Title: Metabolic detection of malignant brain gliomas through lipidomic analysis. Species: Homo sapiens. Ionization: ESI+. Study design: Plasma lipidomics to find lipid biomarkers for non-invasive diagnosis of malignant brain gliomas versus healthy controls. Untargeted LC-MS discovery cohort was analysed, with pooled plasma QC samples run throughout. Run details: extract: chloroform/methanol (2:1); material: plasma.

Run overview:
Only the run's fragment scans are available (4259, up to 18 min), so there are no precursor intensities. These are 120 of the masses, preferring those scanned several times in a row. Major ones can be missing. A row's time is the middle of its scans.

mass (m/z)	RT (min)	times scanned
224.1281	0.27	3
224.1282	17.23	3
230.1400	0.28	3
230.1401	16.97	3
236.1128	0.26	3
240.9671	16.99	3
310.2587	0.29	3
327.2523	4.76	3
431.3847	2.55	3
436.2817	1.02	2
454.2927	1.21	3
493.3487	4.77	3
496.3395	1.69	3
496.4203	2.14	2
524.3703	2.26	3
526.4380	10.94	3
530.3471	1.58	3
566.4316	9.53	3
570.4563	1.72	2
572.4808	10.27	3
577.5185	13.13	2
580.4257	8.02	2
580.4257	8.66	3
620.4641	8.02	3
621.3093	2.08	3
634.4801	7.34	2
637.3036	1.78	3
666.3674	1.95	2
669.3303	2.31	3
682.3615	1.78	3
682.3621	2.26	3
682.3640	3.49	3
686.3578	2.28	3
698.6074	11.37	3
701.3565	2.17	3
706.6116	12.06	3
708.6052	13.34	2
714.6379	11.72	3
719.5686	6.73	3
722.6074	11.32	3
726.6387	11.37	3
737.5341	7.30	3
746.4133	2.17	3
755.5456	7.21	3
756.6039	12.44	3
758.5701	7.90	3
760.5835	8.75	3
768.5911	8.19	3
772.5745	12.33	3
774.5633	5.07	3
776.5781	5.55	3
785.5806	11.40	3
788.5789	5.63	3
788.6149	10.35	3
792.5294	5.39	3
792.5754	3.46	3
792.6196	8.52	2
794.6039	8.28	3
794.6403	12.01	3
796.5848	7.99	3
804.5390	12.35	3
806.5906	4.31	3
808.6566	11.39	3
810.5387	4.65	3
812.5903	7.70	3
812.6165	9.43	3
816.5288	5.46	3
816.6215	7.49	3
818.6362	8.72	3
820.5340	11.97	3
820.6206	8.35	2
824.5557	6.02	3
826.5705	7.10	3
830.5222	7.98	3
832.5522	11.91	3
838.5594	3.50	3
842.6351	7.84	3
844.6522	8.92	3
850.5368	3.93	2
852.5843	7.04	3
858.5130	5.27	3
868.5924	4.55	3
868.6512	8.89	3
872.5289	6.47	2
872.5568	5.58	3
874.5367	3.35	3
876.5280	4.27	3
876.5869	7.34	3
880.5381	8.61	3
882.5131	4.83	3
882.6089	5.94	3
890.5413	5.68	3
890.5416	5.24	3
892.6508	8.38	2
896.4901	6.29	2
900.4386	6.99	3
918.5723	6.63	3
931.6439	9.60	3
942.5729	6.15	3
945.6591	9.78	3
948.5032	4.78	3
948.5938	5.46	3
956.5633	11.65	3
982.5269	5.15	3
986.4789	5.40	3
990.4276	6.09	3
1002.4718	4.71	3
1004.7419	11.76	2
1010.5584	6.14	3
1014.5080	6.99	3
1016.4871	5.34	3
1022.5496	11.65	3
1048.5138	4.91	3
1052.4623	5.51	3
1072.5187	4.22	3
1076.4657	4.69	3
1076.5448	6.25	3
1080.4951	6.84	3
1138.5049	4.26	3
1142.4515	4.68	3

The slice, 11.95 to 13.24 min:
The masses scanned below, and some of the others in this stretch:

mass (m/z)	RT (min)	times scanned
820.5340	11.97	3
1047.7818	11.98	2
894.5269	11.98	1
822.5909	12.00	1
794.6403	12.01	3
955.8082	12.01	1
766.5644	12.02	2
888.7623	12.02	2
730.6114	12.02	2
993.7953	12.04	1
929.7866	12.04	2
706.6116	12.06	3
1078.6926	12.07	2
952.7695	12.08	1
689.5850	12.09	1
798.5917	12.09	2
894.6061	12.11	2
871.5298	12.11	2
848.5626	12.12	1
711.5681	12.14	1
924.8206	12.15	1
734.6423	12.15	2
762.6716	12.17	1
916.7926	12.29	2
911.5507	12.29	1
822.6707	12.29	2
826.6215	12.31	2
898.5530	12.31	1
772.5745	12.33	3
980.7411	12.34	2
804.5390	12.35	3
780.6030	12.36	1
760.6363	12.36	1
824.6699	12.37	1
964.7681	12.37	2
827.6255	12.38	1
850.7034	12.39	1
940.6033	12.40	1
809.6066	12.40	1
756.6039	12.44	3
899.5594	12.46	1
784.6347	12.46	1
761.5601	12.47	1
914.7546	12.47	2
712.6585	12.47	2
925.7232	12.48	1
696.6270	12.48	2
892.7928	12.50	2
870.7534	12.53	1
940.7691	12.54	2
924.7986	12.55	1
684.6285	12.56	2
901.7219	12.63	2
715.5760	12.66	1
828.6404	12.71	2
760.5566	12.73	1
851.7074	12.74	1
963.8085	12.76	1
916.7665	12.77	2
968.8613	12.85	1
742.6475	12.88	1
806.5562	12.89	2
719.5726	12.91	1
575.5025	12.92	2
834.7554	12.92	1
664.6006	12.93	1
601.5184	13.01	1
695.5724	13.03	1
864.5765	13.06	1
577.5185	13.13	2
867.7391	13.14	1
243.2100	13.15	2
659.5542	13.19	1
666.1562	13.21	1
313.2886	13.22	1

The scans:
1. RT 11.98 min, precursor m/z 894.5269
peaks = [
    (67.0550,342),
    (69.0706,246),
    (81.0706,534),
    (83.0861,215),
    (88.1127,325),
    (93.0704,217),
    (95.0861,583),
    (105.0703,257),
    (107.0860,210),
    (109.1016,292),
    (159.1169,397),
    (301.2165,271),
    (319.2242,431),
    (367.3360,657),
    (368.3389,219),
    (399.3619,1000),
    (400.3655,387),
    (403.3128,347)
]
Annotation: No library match. No formula scored well. Low-mass fragments fit 109.1016 C8H13+, 107.0860 C8H11+, 105.0703 C8H9+, 95.0861 C7H11+, 93.0704 C7H9+, 88.1127 C5H14N+, 83.0861 C6H11+, 81.0706 C6H9+, 69.0706 C5H9+, 67.0550 C5H7+.

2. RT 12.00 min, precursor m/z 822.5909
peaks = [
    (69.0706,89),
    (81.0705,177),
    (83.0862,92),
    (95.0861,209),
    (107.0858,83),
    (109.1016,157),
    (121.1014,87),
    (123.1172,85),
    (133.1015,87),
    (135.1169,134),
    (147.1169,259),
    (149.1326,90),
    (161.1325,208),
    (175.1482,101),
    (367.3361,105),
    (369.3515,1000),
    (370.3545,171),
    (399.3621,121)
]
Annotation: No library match. No formula scored well. Low-mass fragments fit 149.1326 C11H17+, 147.1169 C11H15+, 135.1169 C10H15+, 133.1015 C10H13+, 123.1172 C9H15+, 121.1014 C9H13+, 109.1016 C8H13+, 107.0858 C8H11+, 95.0861 C7H11+, 83.0862 C6H11+, 81.0705 C6H9+, 69.0706 C5H9+.

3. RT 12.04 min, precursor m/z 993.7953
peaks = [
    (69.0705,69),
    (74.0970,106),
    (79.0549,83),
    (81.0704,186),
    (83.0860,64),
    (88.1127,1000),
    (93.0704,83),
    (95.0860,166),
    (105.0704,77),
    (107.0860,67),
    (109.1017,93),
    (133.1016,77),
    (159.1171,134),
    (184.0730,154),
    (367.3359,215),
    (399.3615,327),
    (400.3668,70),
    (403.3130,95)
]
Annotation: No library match. No formula scored well. Low-mass fragments fit 159.1171 C12H15+, 133.1016 C10H13+, 109.1017 C8H13+, 107.0860 C8H11+, 105.0704 C8H9+, 95.0860 C7H11+, 93.0704 C7H9+, 88.1127 C5H14N+, 83.0860 C6H11+, 81.0704 C6H9+, 79.0549 C6H7+, 74.0970 C4H12N+, 69.0705 C5H9+.

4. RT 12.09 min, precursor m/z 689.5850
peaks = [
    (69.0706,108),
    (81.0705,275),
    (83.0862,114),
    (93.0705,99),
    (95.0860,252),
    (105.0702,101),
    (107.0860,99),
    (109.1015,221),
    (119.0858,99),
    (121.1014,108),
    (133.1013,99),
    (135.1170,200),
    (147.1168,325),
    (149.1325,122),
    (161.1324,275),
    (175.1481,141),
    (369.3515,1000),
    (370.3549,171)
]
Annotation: Probably CE 20:4;O, C47H76O3, as [M+H]+. (p = 0.77).
Assigned peaks: m/z 69.0706 C5H9+; m/z 81.0705 C6H9+; m/z 83.0862 C6H11+; m/z 93.0705 C7H9+; m/z 95.0860 C7H11+; m/z 105.0702 C8H9+; m/z 107.0860 C8H11+; m/z 109.1015 C8H13+; m/z 119.0858 C9H11+; m/z 121.1014 C9H13+; m/z 133.1013 C10H13+; m/z 135.1170 C10H15+; m/z 147.1168 C11H15+; m/z 149.1325 C11H17+; m/z 161.1324 C12H17+; m/z 175.1481 C13H19+; m/z 369.3515 C27H45+

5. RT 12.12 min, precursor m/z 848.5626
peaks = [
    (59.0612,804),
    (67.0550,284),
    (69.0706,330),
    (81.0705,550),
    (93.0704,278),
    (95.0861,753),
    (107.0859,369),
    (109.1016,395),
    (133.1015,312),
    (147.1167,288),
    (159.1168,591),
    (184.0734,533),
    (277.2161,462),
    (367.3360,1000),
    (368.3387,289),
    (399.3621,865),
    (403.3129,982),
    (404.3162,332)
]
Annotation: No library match. No formula scored well. Low-mass fragments fit 133.1015 C10H13+, 109.1016 C8H13+, 107.0859 C8H11+, 95.0861 C7H11+, 93.0704 C7H9+, 81.0705 C6H9+, 69.0706 C5H9+, 67.0550 C5H7+, 59.0612 C2H7N2+.

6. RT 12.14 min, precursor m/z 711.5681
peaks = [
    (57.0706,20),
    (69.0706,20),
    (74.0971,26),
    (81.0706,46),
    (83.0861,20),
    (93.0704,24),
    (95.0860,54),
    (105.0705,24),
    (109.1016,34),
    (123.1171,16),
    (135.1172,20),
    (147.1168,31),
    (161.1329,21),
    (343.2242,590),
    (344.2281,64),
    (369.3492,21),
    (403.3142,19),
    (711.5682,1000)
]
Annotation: Appears at about the same time as scan 4, and together they fit one molecule, C47H76O3, as [M+H]+ there and [M+Na]+ here. A weak lead: CE 20:4;O, C47H76O3, [M+Na]+. (p = 0.51).
Assigned peaks: m/z 81.0706 C6H9+; m/z 95.0860 C7H11+; m/z 109.1016 C8H13+; m/z 147.1168 C11H15+; m/z 343.2242 C20H32NaO3+; m/z 711.5682 C47H76NaO3+ (precursor)

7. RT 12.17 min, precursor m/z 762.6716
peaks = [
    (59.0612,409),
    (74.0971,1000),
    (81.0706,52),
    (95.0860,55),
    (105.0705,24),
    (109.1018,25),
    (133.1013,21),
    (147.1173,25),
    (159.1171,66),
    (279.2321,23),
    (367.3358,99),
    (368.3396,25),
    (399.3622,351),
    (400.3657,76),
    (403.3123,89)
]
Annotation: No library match. No formula scored well. Low-mass fragments fit 159.1171 C12H15+, 95.0860 C7H11+, 81.0706 C6H9+, 74.0971 C4H12N+, 59.0612 C2H7N2+.

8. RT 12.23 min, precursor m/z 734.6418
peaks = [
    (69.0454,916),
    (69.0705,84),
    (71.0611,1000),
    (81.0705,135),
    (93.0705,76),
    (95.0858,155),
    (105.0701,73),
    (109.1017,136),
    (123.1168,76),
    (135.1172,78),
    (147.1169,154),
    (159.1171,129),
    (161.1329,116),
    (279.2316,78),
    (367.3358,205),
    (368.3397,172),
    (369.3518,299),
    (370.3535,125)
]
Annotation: Ion formula probably C49H84NO3+. This scan alone may not settle the call. Some main peaks are unassigned, so the spectrum may be mixed.

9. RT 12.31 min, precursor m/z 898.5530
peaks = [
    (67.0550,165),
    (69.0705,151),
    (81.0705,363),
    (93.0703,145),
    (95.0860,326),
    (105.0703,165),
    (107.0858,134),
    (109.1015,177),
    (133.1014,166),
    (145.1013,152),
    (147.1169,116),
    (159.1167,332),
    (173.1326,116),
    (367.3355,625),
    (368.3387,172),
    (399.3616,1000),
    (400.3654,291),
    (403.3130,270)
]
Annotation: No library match. No formula scored well. Low-mass fragments fit 147.1169 C11H15+, 145.1013 C11H13+, 133.1014 C10H13+, 109.1015 C8H13+, 107.0858 C8H11+, 105.0703 C8H9+, 95.0860 C7H11+, 93.0703 C7H9+, 81.0705 C6H9+, 69.0705 C5H9+, 67.0550 C5H7+.

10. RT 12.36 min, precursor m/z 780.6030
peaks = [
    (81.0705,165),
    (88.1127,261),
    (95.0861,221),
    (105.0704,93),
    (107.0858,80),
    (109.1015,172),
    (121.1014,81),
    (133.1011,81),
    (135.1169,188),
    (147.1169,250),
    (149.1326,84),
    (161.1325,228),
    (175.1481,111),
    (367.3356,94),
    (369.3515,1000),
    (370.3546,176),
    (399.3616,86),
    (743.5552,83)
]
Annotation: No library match. No formula scored well. Low-mass fragments fit 149.1326 C11H17+, 147.1169 C11H15+, 135.1169 C10H15+, 121.1014 C9H13+, 109.1015 C8H13+, 107.0858 C8H11+, 105.0704 C8H9+, 95.0861 C7H11+, 88.1127 C5H14N+, 81.0705 C6H9+.

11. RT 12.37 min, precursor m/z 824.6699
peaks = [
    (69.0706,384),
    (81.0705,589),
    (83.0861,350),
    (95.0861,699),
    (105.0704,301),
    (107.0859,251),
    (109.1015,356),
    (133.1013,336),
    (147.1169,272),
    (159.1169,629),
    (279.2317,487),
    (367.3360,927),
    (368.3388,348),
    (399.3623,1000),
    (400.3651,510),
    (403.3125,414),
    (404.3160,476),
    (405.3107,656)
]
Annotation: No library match. No formula scored well. Low-mass fragments fit 147.1169 C11H15+, 133.1013 C10H13+, 109.1015 C8H13+, 107.0859 C8H11+, 105.0704 C8H9+, 95.0861 C7H11+, 83.0861 C6H11+, 81.0705 C6H9+, 69.0706 C5H9+.

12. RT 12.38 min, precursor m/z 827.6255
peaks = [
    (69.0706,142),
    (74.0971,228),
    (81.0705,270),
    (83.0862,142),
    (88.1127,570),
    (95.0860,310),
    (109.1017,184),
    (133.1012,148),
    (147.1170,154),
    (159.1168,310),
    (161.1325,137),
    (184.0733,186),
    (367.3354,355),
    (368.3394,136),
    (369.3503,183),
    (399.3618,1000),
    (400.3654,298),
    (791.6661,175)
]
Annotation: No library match. No formula scored well. Low-mass fragments fit 147.1170 C11H15+, 133.1012 C10H13+, 109.1017 C8H13+, 95.0860 C7H11+, 88.1127 C5H14N+, 83.0862 C6H11+, 81.0705 C6H9+, 74.0971 C4H12N+, 69.0706 C5H9+.

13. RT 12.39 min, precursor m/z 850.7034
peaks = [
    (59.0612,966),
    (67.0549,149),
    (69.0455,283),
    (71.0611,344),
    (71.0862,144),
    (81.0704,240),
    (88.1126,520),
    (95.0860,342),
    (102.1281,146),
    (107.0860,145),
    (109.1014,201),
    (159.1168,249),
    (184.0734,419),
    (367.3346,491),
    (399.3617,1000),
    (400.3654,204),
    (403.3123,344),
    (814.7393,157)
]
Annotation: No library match. No formula scored well. Low-mass fragments fit 109.1014 C8H13+, 107.0860 C8H11+, 102.1281 C6H16N+, 95.0860 C7H11+, 88.1126 C5H14N+, 81.0704 C6H9+, 71.0862 C5H11+, 71.0611 C3H7N2+, 69.0455 C3H5N2+, 67.0549 C5H7+, 59.0612 C2H7N2+.

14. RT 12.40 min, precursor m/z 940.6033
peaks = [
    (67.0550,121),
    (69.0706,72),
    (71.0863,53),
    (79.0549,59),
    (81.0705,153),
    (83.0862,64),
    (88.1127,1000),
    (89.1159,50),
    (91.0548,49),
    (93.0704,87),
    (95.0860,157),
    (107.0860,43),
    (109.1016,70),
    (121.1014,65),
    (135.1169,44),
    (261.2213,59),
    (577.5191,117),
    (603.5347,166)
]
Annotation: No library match. No formula scored well. Low-mass fragments fit 121.1014 C9H13+, 109.1016 C8H13+, 95.0860 C7H11+, 93.0704 C7H9+, 88.1127 C5H14N+, 83.0862 C6H11+, 81.0705 C6H9+, 79.0549 C6H7+, 71.0863 C5H11+, 69.0706 C5H9+, 67.0550 C5H7+.

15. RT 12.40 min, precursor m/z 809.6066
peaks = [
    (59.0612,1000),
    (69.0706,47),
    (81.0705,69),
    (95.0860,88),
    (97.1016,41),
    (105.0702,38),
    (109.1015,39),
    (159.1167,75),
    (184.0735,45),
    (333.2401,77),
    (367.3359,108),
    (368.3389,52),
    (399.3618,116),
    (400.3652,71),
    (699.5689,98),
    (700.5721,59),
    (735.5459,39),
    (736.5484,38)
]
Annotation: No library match. No formula scored well. Low-mass fragments fit 95.0860 C7H11+, 81.0705 C6H9+, 59.0612 C2H7N2+.

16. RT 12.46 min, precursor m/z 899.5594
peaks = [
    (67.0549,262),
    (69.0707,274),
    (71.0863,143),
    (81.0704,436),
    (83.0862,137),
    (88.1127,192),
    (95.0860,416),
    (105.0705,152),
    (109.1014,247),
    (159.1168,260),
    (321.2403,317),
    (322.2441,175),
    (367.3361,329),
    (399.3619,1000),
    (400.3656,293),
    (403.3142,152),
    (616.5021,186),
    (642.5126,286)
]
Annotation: Ion formula probably C46H75N8O10+. This spectrum alone may not be enough to confirm it. (p = 0.60).
Assigned peaks: m/z 67.0549 C5H7+; m/z 69.0707 C5H9+; m/z 71.0863 C5H11+; m/z 81.0704 C6H9+; m/z 83.0862 C6H11+; m/z 88.1127 C5H14N+; m/z 95.0860 C7H11+; m/z 105.0705 C8H9+; m/z 109.1014 C8H13+; m/z 159.1168 C12H15+

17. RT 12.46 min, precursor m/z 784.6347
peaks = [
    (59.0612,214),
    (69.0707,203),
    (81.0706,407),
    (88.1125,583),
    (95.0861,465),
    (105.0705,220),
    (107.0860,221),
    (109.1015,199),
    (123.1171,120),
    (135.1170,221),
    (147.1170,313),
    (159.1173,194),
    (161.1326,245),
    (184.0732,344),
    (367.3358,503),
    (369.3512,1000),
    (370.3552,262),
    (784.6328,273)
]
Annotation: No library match. No formula scored well. Low-mass fragments fit 161.1326 C12H17+, 159.1173 C12H15+, 147.1170 C11H15+, 135.1170 C10H15+, 123.1171 C9H15+, 109.1015 C8H13+, 107.0860 C8H11+, 105.0705 C8H9+, 95.0861 C7H11+, 88.1125 C5H14N+, 81.0706 C6H9+, 69.0707 C5H9+, 59.0612 C2H7N2+.

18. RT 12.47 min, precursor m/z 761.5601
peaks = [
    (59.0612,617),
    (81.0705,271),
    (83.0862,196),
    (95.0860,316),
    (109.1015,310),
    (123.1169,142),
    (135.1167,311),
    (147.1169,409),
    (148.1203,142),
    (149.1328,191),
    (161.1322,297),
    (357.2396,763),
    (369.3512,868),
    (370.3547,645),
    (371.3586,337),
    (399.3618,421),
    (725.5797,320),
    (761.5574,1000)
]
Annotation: A weak lead: SM 39:7;O2, C44H77N2O6P, [M+H]+. (p = 0.51).
Assigned peaks: m/z 59.0612 C2H7N2+; m/z 81.0705 C6H9+; m/z 83.0862 C6H11+; m/z 95.0860 C7H11+; m/z 109.1015 C8H13+; m/z 123.1169 C9H15+; m/z 135.1167 C10H15+; m/z 147.1169 C11H15+; m/z 149.1328 C11H17+; m/z 161.1322 C12H17+; m/z 761.5574 C44H78N2O6P+ (precursor)

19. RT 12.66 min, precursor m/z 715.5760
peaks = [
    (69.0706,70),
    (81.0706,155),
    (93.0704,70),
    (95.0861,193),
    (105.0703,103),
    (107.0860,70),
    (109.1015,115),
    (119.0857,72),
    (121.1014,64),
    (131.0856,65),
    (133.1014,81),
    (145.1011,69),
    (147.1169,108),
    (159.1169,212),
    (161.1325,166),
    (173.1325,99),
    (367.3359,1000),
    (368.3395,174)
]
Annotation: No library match. Formula candidates: C41H79O9+ 0.12; C40H80N2O6P+ 0.08. Low-mass fragments fit 147.1169 C11H15+, 133.1014 C10H13+, 131.0856 C10H11+, 121.1014 C9H13+, 119.0857 C9H11+, 109.1015 C8H13+, 107.0860 C8H11+, 105.0703 C8H9+, 95.0861 C7H11+, 93.0704 C7H9+, 81.0706 C6H9+, 69.0706 C5H9+.

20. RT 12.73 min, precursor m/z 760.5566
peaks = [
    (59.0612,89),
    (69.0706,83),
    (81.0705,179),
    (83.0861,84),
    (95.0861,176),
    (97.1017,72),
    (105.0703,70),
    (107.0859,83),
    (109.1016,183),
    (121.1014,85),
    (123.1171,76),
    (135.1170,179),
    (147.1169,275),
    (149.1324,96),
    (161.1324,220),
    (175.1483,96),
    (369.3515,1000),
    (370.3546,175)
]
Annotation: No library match. No formula scored well. Low-mass fragments fit 147.1169 C11H15+, 135.1170 C10H15+, 123.1171 C9H15+, 121.1014 C9H13+, 109.1016 C8H13+, 107.0859 C8H11+, 105.0703 C8H9+, 97.1017 C7H13+, 95.0861 C7H11+, 83.0861 C6H11+, 81.0705 C6H9+, 69.0706 C5H9+, 59.0612 C2H7N2+.

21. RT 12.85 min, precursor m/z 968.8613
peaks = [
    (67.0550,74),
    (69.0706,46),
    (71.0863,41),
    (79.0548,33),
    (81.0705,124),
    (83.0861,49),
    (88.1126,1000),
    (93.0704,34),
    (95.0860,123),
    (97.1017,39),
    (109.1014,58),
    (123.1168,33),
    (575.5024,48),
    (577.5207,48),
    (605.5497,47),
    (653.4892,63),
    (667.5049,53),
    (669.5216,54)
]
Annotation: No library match. No formula scored well. Low-mass fragments fit 109.1014 C8H13+, 95.0860 C7H11+, 88.1126 C5H14N+, 81.0705 C6H9+, 67.0550 C5H7+.

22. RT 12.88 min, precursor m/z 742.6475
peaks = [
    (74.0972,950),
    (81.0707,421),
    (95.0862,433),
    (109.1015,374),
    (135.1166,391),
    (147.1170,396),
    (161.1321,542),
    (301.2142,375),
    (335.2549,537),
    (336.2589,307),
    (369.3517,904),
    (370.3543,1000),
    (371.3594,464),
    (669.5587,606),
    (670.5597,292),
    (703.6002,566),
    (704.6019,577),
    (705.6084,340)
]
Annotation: Ion formula probably C51H84NO2+. (p = 0.77).
Assigned peaks: m/z 81.0707 C6H9+; m/z 95.0862 C7H11+; m/z 109.1015 C8H13+; m/z 135.1166 C10H15+; m/z 147.1170 C11H15+; m/z 161.1321 C12H17+; m/z 369.3517 C27H45+; m/z 669.5587 C47H73O2+

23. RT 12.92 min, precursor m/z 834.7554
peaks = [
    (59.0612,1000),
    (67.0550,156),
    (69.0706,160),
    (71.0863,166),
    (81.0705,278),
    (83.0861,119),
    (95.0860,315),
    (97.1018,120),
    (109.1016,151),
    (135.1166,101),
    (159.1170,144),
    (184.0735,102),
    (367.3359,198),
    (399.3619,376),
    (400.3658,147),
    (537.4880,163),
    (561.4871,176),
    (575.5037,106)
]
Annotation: Ion formula C52H100NO6+; adduct and structure open. (p = 0.97). Likely class: Glycerolipids.
Assigned peaks: m/z 67.0550 C5H7+; m/z 69.0706 C5H9+; m/z 71.0863 C5H11+; m/z 81.0705 C6H9+; m/z 83.0861 C6H11+; m/z 95.0860 C7H11+; m/z 97.1018 C7H13+; m/z 109.1016 C8H13+; m/z 135.1166 C10H15+; m/z 159.1170 C12H15+; m/z 367.3359 C27H43+; m/z 399.3619 C28H47O+; m/z 537.4880 C34H65O4+; m/z 561.4871 C36H65O4+; m/z 575.5037 C37H67O4+

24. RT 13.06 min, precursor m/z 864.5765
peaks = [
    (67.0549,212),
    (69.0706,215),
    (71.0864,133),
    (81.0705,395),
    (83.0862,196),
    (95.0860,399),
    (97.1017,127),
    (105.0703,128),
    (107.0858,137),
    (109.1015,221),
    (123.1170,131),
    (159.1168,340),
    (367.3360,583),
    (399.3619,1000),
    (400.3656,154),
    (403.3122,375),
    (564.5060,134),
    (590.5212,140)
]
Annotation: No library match. No formula scored well. Low-mass fragments fit 123.1170 C9H15+, 109.1015 C8H13+, 107.0858 C8H11+, 105.0703 C8H9+, 97.1017 C7H13+, 95.0860 C7H11+, 83.0862 C6H11+, 81.0705 C6H9+, 71.0864 C5H11+, 69.0706 C5H9+, 67.0549 C5H7+.

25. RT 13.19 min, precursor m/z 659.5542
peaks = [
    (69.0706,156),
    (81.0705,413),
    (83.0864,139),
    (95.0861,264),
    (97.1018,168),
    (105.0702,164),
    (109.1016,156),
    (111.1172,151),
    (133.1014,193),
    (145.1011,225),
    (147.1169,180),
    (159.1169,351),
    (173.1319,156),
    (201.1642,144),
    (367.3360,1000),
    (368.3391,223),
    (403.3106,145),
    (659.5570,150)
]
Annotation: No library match. Formula candidates: C37H75N2O7+ 0.21. Low-mass fragments fit 147.1169 C11H15+, 133.1014 C10H13+, 111.1172 C8H15+, 109.1016 C8H13+, 105.0702 C8H9+, 97.1018 C7H13+, 95.0861 C7H11+, 83.0864 C6H11+, 81.0705 C6H9+, 69.0706 C5H9+.

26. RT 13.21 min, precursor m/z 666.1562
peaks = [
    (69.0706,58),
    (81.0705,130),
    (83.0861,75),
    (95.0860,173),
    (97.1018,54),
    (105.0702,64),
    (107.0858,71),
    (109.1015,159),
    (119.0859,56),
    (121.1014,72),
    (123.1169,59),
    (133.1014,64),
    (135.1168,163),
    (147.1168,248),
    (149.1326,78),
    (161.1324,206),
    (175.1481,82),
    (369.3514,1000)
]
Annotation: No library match. No formula scored well. Low-mass fragments fit 149.1326 C11H17+, 135.1168 C10H15+, 133.1014 C10H13+, 123.1169 C9H15+, 121.1014 C9H13+, 119.0859 C9H11+, 109.1015 C8H13+, 107.0858 C8H11+, 105.0702 C8H9+, 97.1018 C7H13+, 95.0860 C7H11+, 83.0861 C6H11+, 81.0705 C6H9+, 69.0706 C5H9+.

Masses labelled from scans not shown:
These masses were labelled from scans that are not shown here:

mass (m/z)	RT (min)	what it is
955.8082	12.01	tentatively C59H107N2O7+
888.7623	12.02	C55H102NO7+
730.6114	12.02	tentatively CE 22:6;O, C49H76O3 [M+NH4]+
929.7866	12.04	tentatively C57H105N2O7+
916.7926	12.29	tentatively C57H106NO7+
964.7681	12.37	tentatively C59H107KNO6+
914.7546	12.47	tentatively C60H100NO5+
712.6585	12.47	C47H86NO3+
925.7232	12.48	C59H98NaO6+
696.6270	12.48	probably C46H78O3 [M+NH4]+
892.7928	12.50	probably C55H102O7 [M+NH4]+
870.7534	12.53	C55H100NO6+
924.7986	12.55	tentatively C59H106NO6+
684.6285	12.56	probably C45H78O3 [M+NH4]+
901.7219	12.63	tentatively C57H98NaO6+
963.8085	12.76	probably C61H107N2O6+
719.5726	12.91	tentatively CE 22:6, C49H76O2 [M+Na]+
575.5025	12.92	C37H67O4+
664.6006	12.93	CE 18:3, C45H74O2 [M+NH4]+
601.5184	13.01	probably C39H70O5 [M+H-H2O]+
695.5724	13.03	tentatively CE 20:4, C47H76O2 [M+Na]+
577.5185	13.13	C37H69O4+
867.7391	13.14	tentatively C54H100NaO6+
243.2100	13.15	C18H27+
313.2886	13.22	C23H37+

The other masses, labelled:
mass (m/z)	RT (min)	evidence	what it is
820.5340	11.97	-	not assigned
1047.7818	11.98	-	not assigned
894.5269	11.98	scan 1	not assigned
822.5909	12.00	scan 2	not assigned
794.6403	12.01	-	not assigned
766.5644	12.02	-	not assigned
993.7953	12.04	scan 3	not assigned
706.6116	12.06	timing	probably [M+NH4]+ of the molecule that gives 689.5850 (likely CE 20:4;O)
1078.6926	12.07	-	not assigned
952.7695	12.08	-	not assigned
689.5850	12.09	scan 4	likely CE 20:4;O, C47H76O3 [M+H]+
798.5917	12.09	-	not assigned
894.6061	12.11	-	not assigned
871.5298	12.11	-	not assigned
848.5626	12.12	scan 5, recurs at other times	not assigned (perhaps background, or a peak's tail)
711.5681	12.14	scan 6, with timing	probably [M+Na]+ of the molecule that gives 689.5850 (likely CE 20:4;O)
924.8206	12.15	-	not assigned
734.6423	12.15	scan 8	tentatively C49H84NO3+ (the spectrum may be mixed)
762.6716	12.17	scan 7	not assigned
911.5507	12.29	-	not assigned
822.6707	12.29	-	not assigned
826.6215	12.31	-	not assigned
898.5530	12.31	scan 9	not assigned
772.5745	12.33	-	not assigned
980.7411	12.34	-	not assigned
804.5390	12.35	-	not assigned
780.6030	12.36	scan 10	not assigned
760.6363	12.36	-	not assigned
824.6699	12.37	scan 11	not assigned
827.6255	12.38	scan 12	not assigned
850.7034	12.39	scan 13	not assigned
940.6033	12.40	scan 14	not assigned
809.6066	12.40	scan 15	not assigned
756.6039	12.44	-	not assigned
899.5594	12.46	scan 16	tentatively C46H75N8O10+
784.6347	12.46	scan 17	not assigned
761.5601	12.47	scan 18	tentatively SM 39:7;O2, C44H77N2O6P [M+H]+
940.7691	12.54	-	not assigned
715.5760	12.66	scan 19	not assigned
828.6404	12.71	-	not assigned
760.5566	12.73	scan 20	not assigned
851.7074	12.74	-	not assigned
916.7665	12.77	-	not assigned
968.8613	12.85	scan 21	not assigned
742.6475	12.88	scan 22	tentatively C51H84NO2+
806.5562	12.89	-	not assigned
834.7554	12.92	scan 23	C52H100NO6+
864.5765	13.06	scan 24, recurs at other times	not assigned (perhaps background, or a peak's tail)
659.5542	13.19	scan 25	not assigned
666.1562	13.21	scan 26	not assigned

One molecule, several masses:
- At 12.09 min, 3 masses probably come from one molecule, likely CE 20:4;O (C47H76O3): 689.5850 [M+H]+, 711.5681 [M+Na]+ and 706.6116 [M+NH4]+.